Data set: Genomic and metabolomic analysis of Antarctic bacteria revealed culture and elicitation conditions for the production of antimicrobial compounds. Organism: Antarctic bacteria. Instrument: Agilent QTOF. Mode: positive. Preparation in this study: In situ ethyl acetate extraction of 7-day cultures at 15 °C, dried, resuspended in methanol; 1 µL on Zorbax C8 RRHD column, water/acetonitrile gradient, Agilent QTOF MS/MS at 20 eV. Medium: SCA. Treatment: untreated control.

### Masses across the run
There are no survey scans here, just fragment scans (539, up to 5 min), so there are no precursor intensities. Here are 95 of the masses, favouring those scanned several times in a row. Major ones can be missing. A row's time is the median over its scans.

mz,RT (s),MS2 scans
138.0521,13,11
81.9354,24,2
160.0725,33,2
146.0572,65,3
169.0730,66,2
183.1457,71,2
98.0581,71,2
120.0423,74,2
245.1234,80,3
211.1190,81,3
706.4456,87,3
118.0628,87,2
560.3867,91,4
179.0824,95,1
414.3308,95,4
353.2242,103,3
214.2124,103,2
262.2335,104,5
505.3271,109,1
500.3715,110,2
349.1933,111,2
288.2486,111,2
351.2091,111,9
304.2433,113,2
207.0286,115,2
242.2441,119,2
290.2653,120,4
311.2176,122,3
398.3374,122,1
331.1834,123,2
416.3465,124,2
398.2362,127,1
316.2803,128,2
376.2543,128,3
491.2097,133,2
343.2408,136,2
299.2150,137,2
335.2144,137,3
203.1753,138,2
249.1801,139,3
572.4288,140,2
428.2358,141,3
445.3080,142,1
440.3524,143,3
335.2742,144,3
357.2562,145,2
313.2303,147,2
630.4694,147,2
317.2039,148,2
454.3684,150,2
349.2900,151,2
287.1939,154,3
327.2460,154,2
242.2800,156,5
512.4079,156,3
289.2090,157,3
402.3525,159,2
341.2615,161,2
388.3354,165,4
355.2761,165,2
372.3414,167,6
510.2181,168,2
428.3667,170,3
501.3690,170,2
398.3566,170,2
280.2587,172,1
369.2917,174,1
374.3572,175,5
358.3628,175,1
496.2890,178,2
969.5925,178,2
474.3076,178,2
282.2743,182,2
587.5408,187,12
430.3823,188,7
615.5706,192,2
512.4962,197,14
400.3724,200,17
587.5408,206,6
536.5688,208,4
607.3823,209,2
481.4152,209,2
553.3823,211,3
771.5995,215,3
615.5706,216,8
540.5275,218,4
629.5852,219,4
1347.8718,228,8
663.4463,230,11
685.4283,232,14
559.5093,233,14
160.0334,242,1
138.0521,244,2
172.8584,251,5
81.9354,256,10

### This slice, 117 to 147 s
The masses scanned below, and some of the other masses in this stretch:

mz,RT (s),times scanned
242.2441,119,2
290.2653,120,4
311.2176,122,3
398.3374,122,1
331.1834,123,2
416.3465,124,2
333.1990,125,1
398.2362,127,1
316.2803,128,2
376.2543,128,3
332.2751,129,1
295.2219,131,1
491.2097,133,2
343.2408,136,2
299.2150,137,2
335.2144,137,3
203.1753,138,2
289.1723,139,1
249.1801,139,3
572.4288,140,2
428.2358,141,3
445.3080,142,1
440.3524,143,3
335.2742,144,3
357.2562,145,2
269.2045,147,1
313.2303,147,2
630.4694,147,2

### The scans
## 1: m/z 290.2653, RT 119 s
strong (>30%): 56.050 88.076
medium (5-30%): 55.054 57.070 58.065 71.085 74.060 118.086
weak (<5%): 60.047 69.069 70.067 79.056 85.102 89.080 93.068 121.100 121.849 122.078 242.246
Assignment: Ion formula C16H36NO3+; adduct and structure open. Class: Organonitrogen compounds.
Annotated peaks: 242.246: C15H32NO+; 118.086: C5H12NO2+; 88.076: C4H10NO+; 74.060: C3H8NO+; 71.085: C5H11+; 58.065: C3H8N+; 57.070: C4H9+; 56.050: C3H6N+; 55.054: C4H7+

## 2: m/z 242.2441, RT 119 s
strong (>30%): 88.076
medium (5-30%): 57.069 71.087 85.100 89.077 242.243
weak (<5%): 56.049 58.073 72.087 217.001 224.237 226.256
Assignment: Likely formula C15H31NO ([M+H]+, ion C15H32NO+).
Annotated peaks: 88.076: C4H10NO+; 85.100: C6H13+; 71.087: C5H11+; 57.069: C4H9+

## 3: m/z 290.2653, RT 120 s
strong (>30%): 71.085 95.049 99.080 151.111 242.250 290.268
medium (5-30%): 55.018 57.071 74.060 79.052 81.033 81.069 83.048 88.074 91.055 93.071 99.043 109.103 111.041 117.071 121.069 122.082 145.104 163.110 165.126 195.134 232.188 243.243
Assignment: Ion formula probably C16H36NO3+. A better scan would help confirm this.
Annotated peaks: 290.268: C16H36NO3+ (precursor); 242.250: C15H32NO+; 232.188: C12H26NO3+; 151.111: C10H15O+; 122.082: C4H12NO3+; 99.080: C6H11O+; 99.043: C5H7O2+; 95.049: C6H7O+; 93.071: C7H9+; 91.055: C7H7+; 88.074: C4H10NO+; 83.048: C5H7O+; 81.069: C6H9+; 81.033: C5H5O+; 74.060: C3H8NO+; 71.085: C5H11+; 57.071: C4H9+; 55.018: C3H3O+

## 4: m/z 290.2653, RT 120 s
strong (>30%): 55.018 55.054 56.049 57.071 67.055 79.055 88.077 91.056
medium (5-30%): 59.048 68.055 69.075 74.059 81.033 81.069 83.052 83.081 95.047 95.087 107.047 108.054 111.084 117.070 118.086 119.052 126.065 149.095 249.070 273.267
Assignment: Likely formula C16H35NO3 ([M+H]+, ion C16H36NO3+). Class: Organonitrogen compounds. A better scan would help confirm this.
Annotated peaks: 118.086: C5H12NO2+; 95.087: C7H11+; 81.069: C6H9+; 81.033: C5H5O+; 79.055: C6H7+; 74.059: C3H8NO+; 67.055: C5H7+; 59.048: C3H7O+; 57.071: C4H9+; 56.049: C3H6N+; 55.054: C4H7+; 55.018: C3H3O+
Candidates for C16H35NO3 [M+H]+, with the chance of each: N,N-bis(2-hydroxyethyl)dodecan-1-amine oxide, CCCCCCCCCCCC[N+]([O-])(CCO)CCO: 0.44; none of these: 0.56

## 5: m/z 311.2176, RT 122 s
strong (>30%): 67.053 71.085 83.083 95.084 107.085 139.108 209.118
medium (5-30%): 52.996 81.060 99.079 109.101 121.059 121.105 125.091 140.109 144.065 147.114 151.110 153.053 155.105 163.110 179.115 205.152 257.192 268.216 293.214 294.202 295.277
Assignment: Ion formula probably C18H31O4+. A better scan would help confirm this.
Annotated peaks: 209.118: C12H17O3+; 163.110: C11H15O+; 155.105: C9H15O2+; 153.053: C8H9O3+; 151.110: C10H15O+; 109.101: C8H13+; 107.085: C8H11+; 99.079: C6H11O+; 95.084: C7H11+; 71.085: C5H11+; 67.053: C5H7+

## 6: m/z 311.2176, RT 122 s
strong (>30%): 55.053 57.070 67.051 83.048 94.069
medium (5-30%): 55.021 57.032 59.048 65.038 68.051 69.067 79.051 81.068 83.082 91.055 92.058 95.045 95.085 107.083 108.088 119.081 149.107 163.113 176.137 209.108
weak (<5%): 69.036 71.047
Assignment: Ion formula probably C18H31O4+. Some main peaks are unassigned, so the spectrum may be mixed.

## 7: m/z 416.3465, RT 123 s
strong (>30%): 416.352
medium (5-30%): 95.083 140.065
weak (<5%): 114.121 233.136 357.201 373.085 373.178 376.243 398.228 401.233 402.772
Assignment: Ion formula probably C27H46NO2+. Another ion of the same compound would help confirm this.

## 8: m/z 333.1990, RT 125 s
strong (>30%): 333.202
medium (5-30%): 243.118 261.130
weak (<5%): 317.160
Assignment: Ion formula probably C18H30NaO4+. Another ion of the same compound would help confirm this.

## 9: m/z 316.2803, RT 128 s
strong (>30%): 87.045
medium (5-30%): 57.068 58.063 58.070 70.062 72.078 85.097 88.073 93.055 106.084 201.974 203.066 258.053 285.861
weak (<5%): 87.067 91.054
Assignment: Ion formula C18H38NO3+; adduct and structure open. A better scan would help confirm this.
Annotated peaks: 93.055: C3H9O3+; 87.045: C4H7O2+; 58.063: C3H8N+; 57.068: C4H9+

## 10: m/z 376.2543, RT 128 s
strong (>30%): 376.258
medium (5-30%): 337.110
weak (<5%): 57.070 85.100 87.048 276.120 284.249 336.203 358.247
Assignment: Ion formula probably C21H34N3O3+. A better scan would help confirm this.

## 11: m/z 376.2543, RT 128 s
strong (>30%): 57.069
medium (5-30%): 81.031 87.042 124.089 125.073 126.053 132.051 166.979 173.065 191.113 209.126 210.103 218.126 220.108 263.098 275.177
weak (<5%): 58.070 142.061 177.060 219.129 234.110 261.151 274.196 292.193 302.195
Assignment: [M+H]+ of C21H33N3O3; best candidate, uncertain: CC(C)(C)C(=O)Nc1cc(NC(=O)C(C)(C)C)cc(NC(=O)C(C)(C)C)c1. A better scan would help confirm this.
Annotated peaks: 275.177: C16H23N2O2+; 220.108: C11H14N3O2+; 218.126: C12H16N3O+; 209.126: C11H17N2O2+; 126.053: C6H8NO2+; 57.069: C4H9+
Candidates for C21H33N3O3 [M+H]+, with the chance of each: CC(C)(C)C(=O)Nc1cc(NC(=O)C(C)(C)C)cc(NC(=O)C(C)(C)C)c1: 0.59; none of these: 0.41

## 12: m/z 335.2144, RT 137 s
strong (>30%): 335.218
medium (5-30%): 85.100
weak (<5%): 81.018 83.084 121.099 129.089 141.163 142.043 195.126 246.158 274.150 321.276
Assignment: Fragments with one fitting formula: 141.163 C10H21+, 85.100 C6H13+, 83.084 C6H11+.

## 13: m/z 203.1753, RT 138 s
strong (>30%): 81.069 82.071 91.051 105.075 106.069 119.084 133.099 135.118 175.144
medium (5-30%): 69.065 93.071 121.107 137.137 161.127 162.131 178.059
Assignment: Precursor loses C2H4 to 175.144, C3H6 to 161.127.

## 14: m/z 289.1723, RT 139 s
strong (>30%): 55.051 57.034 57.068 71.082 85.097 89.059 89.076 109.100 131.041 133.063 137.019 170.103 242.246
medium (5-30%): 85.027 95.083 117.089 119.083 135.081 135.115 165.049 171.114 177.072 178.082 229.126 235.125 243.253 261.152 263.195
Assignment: Fragments with one fitting formula: 89.059 C4H9O2+, 57.034 C3H5O+. Possible markers: 89.059 (polyethylene glycol unit).

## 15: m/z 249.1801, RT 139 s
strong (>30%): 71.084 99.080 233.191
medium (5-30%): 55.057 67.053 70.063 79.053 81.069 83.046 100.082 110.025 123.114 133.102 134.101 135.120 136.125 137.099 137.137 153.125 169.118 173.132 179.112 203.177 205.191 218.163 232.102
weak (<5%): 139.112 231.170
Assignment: Precursor loses CO2 to 205.191. Fragments with one fitting formula: 71.084 C5H11+, 70.063 C4H8N+.

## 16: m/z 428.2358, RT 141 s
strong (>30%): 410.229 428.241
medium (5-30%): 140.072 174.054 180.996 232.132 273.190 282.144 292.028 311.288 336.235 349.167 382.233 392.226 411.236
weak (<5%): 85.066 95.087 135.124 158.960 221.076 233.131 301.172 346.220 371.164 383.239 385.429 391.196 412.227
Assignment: Precursor loses CH2O2 to 382.233. Tentative formulas, best first: C20H34N3O7+, score 0.53. Top candidate: [M+H]+ of C20H33N3O7. If C20H34N3O7+: peaks explained: 410.229 C20H32N3O6+, 382.233 C19H32N3O5+, 349.167 C19H25O6+, 346.220 C17H32NO6+, 301.172 C14H25N2O5+, 282.144 C13H20N3O4+, 233.131 C18H17+, 232.132 C14H18NO2+, 221.076 C7H13N2O6+, 174.054 C10H8NO2+, 85.066 C5H9O+.

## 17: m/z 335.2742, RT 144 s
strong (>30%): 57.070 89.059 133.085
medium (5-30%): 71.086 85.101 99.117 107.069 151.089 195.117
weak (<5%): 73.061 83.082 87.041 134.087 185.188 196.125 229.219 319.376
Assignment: Likely formula C18H38O5 ([M+H]+, ion C18H39O5+). Class: Organooxygen compounds.
Annotated peaks: 185.188: C12H25O+; 107.069: C4H11O3+; 99.117: C7H15+; 85.101: C6H13+; 71.086: C5H11+; 57.070: C4H9+
Candidates for C18H38O5 [M+H]+, with the chance of each: CCCCCCCCOCC(C)OCC(C)OCCOCCO (in silico): 0.06; 2-[2-[2-(2-decoxyethoxy)ethoxy]ethoxy]ethanol, CCCCCCCCCCOCCOCCOCCOCCO: 0.06; CCCCC(CC)COCC(C)OCC(C)OCCOCCO (in silico): 0.05; none of these: 0.83

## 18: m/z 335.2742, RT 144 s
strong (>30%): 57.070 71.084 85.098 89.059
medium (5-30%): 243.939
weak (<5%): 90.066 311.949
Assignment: Likely formula C18H38O5 ([M+H]+, ion C18H39O5+). Class: Organooxygen compounds.
Annotated peaks: 71.084: C5H11+; 57.070: C4H9+
Candidates for C18H38O5 [M+H]+, with the chance of each: 2-[2-[2-(2-decoxyethoxy)ethoxy]ethoxy]ethanol, CCCCCCCCCCOCCOCCOCCOCCO: 0.46; 2-[2-[2-[2-(3-methylnonoxy)ethoxy]ethoxy]ethoxy]ethanol, CCCCCCC(C)CCOCCOCCOCCOCCO: 0.06; none of these: 0.48

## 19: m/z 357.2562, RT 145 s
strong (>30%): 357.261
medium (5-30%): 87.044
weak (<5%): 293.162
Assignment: Elutes with scan 17, and the two masses fit one molecule, C18H38O5, as [M+H]+ there and [M+Na]+ here. The ion is then C18H38NaO5+.
Annotated peaks: 357.261: C18H38NaO5+ (precursor); 87.044: C4H7O2+

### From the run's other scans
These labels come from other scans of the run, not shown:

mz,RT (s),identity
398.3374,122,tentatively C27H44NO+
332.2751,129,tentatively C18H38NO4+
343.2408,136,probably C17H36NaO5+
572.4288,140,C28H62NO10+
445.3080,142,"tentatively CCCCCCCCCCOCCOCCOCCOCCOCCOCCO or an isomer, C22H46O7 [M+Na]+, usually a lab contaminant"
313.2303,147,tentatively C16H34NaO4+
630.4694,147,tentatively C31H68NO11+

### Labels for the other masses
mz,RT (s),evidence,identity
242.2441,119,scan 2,probably C15H31NO [M+H]+
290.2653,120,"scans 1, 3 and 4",probably C16H35NO3 [M+H]+
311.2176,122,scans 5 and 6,tentatively C18H31O4+
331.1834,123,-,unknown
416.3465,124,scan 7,tentatively C27H46NO2+
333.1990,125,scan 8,tentatively C18H30NaO4+
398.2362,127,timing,"probably [M+Na]+ of the molecule that gives 376.2543 (C21H33N3O3), usually a lab contaminant"
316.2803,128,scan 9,probably C18H38NO3+
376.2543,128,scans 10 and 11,"tentatively CC(C)(C)C(=O)Nc1cc(NC(=O)C(C)(C)C)cc(NC(=O)C(C)(C)C)c1, C21H33N3O3 [M+H]+, usually a lab contaminant"
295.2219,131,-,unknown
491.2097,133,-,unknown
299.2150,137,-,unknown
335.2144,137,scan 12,unknown
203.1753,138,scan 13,unknown
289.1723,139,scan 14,unknown
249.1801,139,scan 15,unknown
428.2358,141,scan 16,unknown
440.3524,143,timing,"probably [M+NH4]+ of the molecule that gives 445.3080 (tentatively CCCCCCCCCCOCCOCCOCCOCCOCCOCCO or an isomer), usually a lab contaminant"
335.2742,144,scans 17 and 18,probably C18H38O5 [M+H]+
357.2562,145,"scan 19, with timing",probably [M+Na]+ of the molecule that gives 335.2742 (C18H38O5)
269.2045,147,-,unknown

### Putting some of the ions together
- At 128 s, 2 masses probably come from one molecule, tentatively CC(C)(C)C(=O)Nc1cc(NC(=O)C(C)(C)C)cc(NC(=O)C(C)(C)C)c1 (C21H33N3O3), usually a lab contaminant: 376.2543 [M+H]+ and 398.2362 [M+Na]+.
- At 142 s, 2 masses probably come from one molecule, tentatively CCCCCCCCCCOCCOCCOCCOCCOCCOCCO or an isomer (C22H46O7), usually a lab contaminant: 445.3080 [M+Na]+ and 440.3524 [M+NH4]+.
- At 144 s, 2 masses probably come from one molecule, C18H38O5: 335.2742 [M+H]+ and 357.2562 [M+Na]+.